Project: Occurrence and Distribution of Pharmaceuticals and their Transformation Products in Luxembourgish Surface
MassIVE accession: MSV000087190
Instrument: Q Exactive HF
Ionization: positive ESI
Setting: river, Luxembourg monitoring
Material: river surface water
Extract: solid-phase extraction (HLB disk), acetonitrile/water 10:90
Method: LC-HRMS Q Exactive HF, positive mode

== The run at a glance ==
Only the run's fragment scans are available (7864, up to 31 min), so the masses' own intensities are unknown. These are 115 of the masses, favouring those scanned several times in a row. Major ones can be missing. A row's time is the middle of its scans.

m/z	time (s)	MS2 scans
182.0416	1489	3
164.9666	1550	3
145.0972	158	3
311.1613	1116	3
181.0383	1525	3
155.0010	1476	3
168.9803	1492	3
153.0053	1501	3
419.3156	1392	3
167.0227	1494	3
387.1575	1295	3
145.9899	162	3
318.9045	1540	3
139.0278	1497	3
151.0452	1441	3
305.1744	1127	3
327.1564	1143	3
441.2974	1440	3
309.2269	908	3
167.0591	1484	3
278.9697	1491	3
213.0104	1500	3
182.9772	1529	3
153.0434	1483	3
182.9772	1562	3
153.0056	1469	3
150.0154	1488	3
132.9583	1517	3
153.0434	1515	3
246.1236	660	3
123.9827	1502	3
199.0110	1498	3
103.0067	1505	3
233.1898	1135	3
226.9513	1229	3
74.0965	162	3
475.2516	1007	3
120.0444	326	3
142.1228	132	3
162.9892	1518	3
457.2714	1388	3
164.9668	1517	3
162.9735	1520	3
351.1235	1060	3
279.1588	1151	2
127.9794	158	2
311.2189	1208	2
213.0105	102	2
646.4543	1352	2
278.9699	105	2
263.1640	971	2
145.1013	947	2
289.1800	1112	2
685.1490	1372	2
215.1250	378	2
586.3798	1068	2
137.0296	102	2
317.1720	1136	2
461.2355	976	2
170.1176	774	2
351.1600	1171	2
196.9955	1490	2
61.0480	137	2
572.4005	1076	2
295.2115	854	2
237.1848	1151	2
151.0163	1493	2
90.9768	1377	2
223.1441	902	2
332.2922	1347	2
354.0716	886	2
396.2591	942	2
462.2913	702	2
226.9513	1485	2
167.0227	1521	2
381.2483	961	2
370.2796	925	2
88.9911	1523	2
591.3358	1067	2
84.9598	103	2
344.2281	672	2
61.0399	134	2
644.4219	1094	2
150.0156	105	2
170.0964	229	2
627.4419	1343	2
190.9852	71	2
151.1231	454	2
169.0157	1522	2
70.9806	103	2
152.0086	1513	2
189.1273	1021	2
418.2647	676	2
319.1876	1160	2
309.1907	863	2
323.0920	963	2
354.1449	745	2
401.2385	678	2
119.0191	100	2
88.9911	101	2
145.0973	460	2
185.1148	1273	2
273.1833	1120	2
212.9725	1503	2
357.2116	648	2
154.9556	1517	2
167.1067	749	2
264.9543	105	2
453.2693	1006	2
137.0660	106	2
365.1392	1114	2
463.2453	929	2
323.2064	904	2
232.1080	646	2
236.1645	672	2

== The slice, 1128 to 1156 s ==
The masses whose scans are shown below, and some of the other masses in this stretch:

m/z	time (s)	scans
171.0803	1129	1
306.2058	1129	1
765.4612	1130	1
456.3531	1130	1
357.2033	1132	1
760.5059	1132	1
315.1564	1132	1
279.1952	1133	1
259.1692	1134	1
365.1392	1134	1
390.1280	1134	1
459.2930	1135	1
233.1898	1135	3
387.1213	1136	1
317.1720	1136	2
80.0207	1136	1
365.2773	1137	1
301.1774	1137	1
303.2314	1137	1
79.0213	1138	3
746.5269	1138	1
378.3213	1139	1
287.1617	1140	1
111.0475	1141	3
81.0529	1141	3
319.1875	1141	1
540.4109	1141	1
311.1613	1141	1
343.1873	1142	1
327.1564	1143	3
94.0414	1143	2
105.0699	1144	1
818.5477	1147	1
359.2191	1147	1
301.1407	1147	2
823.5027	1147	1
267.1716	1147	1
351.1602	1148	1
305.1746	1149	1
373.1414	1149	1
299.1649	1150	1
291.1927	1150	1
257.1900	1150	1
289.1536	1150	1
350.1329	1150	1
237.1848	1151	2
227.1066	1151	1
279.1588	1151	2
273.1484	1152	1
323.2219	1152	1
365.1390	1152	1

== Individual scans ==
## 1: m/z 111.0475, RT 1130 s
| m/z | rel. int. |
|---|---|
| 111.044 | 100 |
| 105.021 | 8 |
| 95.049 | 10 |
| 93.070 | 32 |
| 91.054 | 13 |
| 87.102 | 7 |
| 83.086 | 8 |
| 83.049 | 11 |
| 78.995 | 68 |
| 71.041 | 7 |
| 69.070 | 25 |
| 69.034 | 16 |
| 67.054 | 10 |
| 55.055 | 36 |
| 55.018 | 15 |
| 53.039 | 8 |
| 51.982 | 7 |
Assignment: No formula scored well. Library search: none.

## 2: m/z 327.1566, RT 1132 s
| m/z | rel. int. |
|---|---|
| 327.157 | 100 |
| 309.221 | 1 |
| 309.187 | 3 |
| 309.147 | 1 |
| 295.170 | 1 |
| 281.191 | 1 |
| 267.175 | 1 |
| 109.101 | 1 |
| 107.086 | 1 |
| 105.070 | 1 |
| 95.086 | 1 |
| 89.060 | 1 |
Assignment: Ion formula C18H24NaO4+; adduct and structure open. A better scan would help confirm this.

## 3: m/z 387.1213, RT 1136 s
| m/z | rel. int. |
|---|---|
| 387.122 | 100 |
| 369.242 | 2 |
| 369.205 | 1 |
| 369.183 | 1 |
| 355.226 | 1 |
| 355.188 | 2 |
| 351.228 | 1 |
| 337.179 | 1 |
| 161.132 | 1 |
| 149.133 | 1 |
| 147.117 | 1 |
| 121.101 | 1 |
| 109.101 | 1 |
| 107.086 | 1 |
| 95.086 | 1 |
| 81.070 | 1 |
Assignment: Small ions: 161.132 C12H17+, 149.133 C11H17+, 147.117 C11H15+, 121.101 C9H13+, 109.101 C8H13+, 107.086 C8H11+, 95.086 C7H11+, 81.070 C6H9+. No formula scored well. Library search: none.

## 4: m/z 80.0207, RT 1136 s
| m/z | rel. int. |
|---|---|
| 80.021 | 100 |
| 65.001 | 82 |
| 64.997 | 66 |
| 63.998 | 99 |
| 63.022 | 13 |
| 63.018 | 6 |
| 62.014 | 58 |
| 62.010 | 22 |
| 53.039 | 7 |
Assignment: Mass differences fit H2O to 62.010. No formula scored well. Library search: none.

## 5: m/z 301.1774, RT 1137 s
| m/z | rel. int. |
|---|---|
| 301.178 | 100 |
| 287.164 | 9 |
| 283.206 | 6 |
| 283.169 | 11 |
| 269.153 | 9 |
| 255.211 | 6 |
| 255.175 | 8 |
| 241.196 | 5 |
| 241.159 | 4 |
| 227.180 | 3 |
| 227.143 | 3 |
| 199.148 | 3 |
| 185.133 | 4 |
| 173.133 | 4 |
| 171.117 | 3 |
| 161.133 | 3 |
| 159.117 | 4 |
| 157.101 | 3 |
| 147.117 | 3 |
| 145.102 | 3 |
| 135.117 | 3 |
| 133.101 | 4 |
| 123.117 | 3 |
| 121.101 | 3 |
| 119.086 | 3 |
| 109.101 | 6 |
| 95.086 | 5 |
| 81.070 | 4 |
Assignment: Small ions: 173.133 C13H17+, 161.133 C12H17+, 159.117 C12H15+, 147.117 C11H15+, 145.102 C11H13+, 135.117 C10H15+, 133.101 C10H13+, 123.117 C9H15+, 121.101 C9H13+, 119.086 C9H11+, 109.101 C8H13+, 95.086 C7H11+, 81.070 C6H9+. No formula scored well. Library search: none.

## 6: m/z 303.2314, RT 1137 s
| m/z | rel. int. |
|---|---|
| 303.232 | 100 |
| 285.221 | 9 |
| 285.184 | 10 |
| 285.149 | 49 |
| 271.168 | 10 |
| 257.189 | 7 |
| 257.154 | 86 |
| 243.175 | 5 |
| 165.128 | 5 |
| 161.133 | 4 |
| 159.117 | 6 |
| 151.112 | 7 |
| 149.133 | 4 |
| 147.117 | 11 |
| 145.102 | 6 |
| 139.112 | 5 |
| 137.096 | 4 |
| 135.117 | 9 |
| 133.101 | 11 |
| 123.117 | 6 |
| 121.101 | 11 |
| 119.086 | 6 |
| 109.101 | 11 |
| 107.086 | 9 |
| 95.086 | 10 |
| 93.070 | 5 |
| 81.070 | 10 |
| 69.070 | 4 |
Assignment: Ion formula C20H31O2+; adduct and structure open.

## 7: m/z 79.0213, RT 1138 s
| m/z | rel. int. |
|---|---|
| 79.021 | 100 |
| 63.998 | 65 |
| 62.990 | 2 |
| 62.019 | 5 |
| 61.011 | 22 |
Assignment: [M+H]+ of C2H6OS: Dimethyl sulfoxide, C[S+](C)[O-]. (p = 0.90).
Annotated peaks:
  79.021 = C2H7OS+ precursor
  61.011 = C2H5S+ loss of H2O
Candidates for C2H6OS [M+H]+, with the chance of each:
  Dimethyl sulfoxide, C[S+](C)[O-]: 0.90
  other: 0.10

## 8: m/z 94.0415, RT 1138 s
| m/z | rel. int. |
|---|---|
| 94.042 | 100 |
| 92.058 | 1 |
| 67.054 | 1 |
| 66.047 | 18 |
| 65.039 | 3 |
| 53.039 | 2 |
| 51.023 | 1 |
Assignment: Mass differences fit CO to 66.047. Small ions: 65.039 C5H5+, 53.039 C4H5+. No formula scored well. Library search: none.

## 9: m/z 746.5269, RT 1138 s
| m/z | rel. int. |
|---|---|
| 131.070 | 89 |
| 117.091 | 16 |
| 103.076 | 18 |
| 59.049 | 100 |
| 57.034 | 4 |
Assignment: Ion C36H76NO14+, likely [M+NH4]+ of C36H72O14; structure open. (p = 0.94). Likely class: Organooxygen compounds.
Annotated peaks:
  131.070 = C6H11O3+
  117.091 = C6H13O2+
  103.076 = C5H11O2+
  59.049 = C3H7O+
Candidates for C36H72O14 [M+NH4]+, with the chance of each:
  CC(O)COC(C)COC(C)COC(C)COC(C)COC(C)COC(C)COC(C)COC(C)COC(C)COC(C)COCCC(=O)O: 0.16
  other: 0.84

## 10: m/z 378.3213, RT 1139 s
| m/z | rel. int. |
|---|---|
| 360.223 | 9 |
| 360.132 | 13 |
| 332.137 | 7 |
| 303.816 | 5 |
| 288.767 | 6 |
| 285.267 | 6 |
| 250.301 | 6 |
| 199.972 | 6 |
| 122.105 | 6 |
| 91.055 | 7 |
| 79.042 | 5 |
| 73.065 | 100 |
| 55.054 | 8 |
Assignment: Ion formula C20H44NO5+; adduct and structure open. A better scan would help confirm this. (p = 0.96).
Annotated peaks:
  91.055 = C7H7+
  73.065 = C4H9O+
  55.054 = C4H7+
Candidates, with the chance of each:
  1,6,11,16,21-pentaoxacyclopentacosane, C1CCOCCCCOCCCCOCCCCOCCCCOC1 as [M+NH4]+: 0.44
  4-[4-[4-[4-(4-aminobutoxy)butoxy]butoxy]butoxy]butan-1-ol, NCCCCOCCCCOCCCCOCCCCOCCCCO as [M+H]+: 0.05
  other: 0.51

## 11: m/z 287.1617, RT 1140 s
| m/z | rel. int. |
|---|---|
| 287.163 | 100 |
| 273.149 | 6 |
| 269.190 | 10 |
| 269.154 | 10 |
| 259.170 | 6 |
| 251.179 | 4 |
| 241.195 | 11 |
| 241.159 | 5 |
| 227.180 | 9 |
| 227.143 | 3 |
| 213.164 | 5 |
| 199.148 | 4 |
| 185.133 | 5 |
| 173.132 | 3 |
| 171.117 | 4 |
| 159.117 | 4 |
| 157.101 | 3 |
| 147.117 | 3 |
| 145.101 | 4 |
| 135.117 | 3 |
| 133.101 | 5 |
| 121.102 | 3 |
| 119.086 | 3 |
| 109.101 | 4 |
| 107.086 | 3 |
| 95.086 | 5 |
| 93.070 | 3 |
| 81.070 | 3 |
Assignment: Small ions: 173.132 C13H17+, 159.117 C12H15+, 147.117 C11H15+, 145.101 C11H13+, 135.117 C10H15+, 133.101 C10H13+, 121.102 C9H13+, 119.086 C9H11+, 109.101 C8H13+, 107.086 C8H11+, 95.086 C7H11+, 93.070 C7H9+, 81.070 C6H9+. No formula scored well. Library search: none.

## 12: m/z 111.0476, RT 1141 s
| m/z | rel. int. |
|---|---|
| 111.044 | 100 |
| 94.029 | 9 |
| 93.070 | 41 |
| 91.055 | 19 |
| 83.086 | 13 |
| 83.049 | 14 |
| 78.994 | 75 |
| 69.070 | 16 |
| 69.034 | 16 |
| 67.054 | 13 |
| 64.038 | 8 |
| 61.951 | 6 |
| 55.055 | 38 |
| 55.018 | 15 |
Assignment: No formula scored well. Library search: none.

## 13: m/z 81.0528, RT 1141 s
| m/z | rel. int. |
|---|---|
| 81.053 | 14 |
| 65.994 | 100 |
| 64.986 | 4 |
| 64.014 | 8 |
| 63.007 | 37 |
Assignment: Ion formula probably C5H6N+. What was isolated is the M+1 isotope of that ion.

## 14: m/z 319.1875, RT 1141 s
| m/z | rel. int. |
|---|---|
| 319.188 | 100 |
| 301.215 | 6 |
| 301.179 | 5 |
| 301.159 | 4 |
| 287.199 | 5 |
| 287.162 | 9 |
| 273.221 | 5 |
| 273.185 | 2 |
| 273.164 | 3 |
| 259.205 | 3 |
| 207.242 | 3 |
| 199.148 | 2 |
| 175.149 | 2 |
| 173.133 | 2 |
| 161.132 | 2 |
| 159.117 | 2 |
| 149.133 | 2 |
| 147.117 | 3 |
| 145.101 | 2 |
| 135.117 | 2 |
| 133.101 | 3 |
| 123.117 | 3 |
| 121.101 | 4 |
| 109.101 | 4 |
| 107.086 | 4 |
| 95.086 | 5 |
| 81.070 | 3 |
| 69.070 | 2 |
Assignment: Ion formula probably C17H28NaO4+. This ion alone may not settle the call. (p = 0.68).
Annotated peaks:
  319.188 = C17H28NaO4+ precursor
  301.179 = C17H26NaO3+ loss of H2O
  287.162 = C16H24NaO3+ loss of CH4O
  199.148 = C15H19+
  175.149 = C13H19+ loss of C4H9NaO4
  173.133 = C13H17+
  161.132 = C12H17+ loss of C5H11NaO4
  159.117 = C12H15+
  149.133 = C11H17+ loss of C6H11NaO4
  147.117 = C11H15+ loss of C6H13NaO4
  145.101 = C11H13+
  135.117 = C10H15+ loss of C7H13NaO4
  133.101 = C10H13+ loss of C7H15NaO4
  123.117 = C9H15+ loss of C8H13NaO4
  121.101 = C9H13+ loss of C8H15NaO4
  109.101 = C8H13+
  107.086 = C8H11+
  95.086 = C7H11+
  81.070 = C6H9+
  69.070 = C5H9+

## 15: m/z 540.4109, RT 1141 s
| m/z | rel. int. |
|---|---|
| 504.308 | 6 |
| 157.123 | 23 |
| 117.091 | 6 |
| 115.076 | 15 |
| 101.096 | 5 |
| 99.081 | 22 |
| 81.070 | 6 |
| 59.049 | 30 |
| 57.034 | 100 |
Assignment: Ion C27H58NO9+, likely [M+NH4]+ of C27H54O9; structure open. (p = 0.88). Likely class: Organooxygen compounds.
Annotated peaks:
  157.123 = C9H17O2+
  117.091 = C6H13O2+
  115.076 = C6H11O2+
  101.096 = C6H13O+
  99.081 = C6H11O+
  81.070 = C6H9+
  59.049 = C3H7O+
  57.034 = C3H5O+
Candidates for C27H54O9 [M+NH4]+, with the chance of each:
  C=CCOCC(C)OCC(C)OCC(C)OCC(C)OCC(C)OCC(C)OCC(C)OCC(C)O (in silico): 0.19
  C=CCOC(C)COC(C)COC(C)COC(C)COC(C)COC(C)COC(C)COC(C)CO (in silico): 0.03
  other: 0.78

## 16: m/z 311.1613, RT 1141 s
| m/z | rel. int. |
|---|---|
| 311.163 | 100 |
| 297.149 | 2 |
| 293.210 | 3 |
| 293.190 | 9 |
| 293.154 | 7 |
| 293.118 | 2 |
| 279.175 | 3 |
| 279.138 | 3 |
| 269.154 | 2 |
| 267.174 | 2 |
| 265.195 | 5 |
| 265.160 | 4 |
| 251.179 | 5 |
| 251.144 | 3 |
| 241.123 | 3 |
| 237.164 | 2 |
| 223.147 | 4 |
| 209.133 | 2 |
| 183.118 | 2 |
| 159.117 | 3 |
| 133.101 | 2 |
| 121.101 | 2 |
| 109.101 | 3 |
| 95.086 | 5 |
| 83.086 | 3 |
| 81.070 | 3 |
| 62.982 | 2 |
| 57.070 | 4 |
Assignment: Ion formula C18H24NaO3+; adduct and structure open. This ion alone may not settle the call.

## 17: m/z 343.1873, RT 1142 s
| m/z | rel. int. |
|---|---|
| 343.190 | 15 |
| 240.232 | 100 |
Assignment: Ion formula probably C19H28NaO4+. Some main peaks are unassigned, so the spectrum may be mixed.

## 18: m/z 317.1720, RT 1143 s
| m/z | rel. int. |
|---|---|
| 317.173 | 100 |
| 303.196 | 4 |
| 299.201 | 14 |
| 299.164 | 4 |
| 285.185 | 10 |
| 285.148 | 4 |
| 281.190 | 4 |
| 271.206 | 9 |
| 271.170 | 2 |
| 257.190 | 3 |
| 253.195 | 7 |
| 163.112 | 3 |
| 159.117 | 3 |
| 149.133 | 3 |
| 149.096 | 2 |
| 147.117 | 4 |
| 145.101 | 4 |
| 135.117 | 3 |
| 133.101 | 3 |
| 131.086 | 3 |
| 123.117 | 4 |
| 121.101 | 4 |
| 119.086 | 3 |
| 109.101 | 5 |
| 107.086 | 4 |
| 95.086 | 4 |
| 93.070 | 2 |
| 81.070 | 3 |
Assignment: Ion formula probably C17H26NaO4+. (p = 0.59).
Annotated peaks:
  317.173 = C17H26NaO4+ precursor
  163.112 = C11H15O+ loss of C6H11NaO3
  159.117 = C12H15+ loss of C5H11NaO4
  149.133 = C11H17+ loss of C6H9NaO4
  149.096 = C10H13O+ loss of C7H13NaO3
  147.117 = C11H15+ loss of C6H11NaO4
  145.101 = C11H13+ loss of C6H13NaO4
  135.117 = C10H15+ loss of C7H11NaO4
  133.101 = C10H13+ loss of C7H13NaO4
  131.086 = C10H11+ loss of C7H15NaO4
  123.117 = C9H15+ loss of C8H11NaO4
  121.101 = C9H13+ loss of C8H13NaO4
  119.086 = C9H11+ loss of C8H15NaO4
  109.101 = C8H13+
  107.086 = C8H11+
  95.086 = C7H11+
  93.070 = C7H9+
  81.070 = C6H9+

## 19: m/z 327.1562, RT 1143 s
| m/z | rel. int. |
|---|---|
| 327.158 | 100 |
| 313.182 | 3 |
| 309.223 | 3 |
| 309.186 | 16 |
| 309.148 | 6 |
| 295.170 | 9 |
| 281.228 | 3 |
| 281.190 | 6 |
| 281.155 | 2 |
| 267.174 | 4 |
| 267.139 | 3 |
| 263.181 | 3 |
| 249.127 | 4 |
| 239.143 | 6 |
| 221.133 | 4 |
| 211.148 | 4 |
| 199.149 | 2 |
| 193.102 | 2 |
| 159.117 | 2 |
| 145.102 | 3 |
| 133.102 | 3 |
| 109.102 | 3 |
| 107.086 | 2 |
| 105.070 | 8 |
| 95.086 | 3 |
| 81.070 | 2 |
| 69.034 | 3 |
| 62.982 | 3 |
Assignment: Ion C18H24NaO4+, likely [M+Na]+ of C18H24O4; structure open. (p = 0.89).
Annotated peaks:
  327.158 = C18H24NaO4+ precursor
  267.139 = C18H19O2+
  249.127 = C18H17O+
  239.143 = C17H19O+
  221.133 = C17H17+
  211.148 = C16H19+ loss of C2H5NaO4
  199.149 = C15H19+ loss of C3H5NaO4
  193.102 = C15H13+
  159.117 = C12H15+ loss of C6H9NaO4
  145.102 = C11H13+ loss of C7H11NaO4
  133.102 = C10H13+ loss of C8H11NaO4
  109.102 = C8H13+
  107.086 = C8H11+
  105.070 = C8H9+
  95.086 = C7H11+
  81.070 = C6H9+
  69.034 = C4H5O+
Candidates for C18H24O4 [M+Na]+, with the chance of each:
  Estetrol, CC12CCC3c4ccc(O)cc4CCC3C1C(O)C(O)C2O: 0.14
  CC12CCC3c4ccc(O)cc4CC(O)C3C1CC(O)C2O: 0.05
  CC(C)C12OC1C=C1C3(C)CCC(O)CC3CC3OC13C2=O: 0.03
  other: 0.78

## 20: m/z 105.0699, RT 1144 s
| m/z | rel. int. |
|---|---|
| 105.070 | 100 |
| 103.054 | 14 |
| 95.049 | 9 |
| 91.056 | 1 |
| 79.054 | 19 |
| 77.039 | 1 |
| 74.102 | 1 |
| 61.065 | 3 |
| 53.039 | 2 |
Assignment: Ion formula C8H9+; adduct and structure open.

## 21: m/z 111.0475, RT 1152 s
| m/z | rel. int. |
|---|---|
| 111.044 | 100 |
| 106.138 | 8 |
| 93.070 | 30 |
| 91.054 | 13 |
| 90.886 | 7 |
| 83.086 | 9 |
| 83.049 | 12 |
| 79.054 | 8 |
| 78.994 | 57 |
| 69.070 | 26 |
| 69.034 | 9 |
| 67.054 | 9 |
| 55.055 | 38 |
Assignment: No formula scored well. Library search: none.

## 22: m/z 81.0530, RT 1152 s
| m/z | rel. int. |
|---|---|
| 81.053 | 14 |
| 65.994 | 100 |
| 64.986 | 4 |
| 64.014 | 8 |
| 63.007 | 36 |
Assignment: Ion formula probably C5H6N+. What was isolated is the M+1 isotope of that ion.

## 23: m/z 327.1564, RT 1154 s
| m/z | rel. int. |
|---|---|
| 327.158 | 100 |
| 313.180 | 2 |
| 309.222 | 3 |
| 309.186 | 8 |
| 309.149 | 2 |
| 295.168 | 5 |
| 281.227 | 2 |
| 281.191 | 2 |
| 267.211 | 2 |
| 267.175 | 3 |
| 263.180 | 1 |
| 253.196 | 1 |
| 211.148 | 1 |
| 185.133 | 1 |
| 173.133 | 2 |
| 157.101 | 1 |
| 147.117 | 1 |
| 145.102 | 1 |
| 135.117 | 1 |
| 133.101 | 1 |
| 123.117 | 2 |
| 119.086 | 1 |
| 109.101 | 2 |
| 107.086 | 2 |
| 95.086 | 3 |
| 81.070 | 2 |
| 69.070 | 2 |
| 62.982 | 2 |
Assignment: Ion C18H24NaO4+, likely [M+Na]+ of C18H24O4; structure open.

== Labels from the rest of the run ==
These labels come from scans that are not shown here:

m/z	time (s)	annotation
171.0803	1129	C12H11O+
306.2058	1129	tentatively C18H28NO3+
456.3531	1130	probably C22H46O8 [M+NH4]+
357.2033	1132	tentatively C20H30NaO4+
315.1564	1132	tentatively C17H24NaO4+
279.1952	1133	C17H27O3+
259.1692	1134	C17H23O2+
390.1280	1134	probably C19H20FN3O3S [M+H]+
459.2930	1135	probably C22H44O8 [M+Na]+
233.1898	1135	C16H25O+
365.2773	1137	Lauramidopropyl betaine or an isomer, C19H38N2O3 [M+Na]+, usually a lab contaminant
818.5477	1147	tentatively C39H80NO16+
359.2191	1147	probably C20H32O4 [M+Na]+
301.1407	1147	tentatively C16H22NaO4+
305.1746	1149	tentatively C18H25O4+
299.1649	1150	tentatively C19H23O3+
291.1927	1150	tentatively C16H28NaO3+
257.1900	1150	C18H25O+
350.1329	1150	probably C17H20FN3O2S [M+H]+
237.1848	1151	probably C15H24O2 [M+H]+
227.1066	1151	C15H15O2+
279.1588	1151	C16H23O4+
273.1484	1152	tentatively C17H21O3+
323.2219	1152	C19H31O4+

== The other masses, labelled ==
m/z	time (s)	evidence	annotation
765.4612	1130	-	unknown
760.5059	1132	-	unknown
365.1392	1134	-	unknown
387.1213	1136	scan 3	unknown
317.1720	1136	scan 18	tentatively C17H26NaO4+
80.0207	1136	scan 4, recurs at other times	unknown (perhaps background, or a peak's tail)
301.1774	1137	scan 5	unknown
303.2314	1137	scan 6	probably C20H31O2+
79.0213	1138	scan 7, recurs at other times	Dimethyl sulfoxide, C2H6OS [M+H]+, usually a lab contaminant (perhaps background, or a peak's tail)
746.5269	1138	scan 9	probably C36H72O14 [M+NH4]+
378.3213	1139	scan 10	probably C20H44NO5+
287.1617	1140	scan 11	unknown
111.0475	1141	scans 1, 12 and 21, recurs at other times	unknown (perhaps background, or a peak's tail)
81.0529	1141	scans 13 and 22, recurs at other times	perhaps an isotope peak of C5H6N+ (perhaps background, or a peak's tail)
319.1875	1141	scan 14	tentatively C17H28NaO4+
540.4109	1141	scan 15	probably C27H54O9 [M+NH4]+
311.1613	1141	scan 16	probably C18H24NaO3+
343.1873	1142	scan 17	tentatively C19H28NaO4+ (the spectrum may be mixed)
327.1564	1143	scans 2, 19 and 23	probably C18H24O4 [M+Na]+
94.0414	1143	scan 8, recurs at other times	unknown (perhaps background, or a peak's tail)
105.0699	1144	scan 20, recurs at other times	probably C8H9+ (perhaps background, or a peak's tail)
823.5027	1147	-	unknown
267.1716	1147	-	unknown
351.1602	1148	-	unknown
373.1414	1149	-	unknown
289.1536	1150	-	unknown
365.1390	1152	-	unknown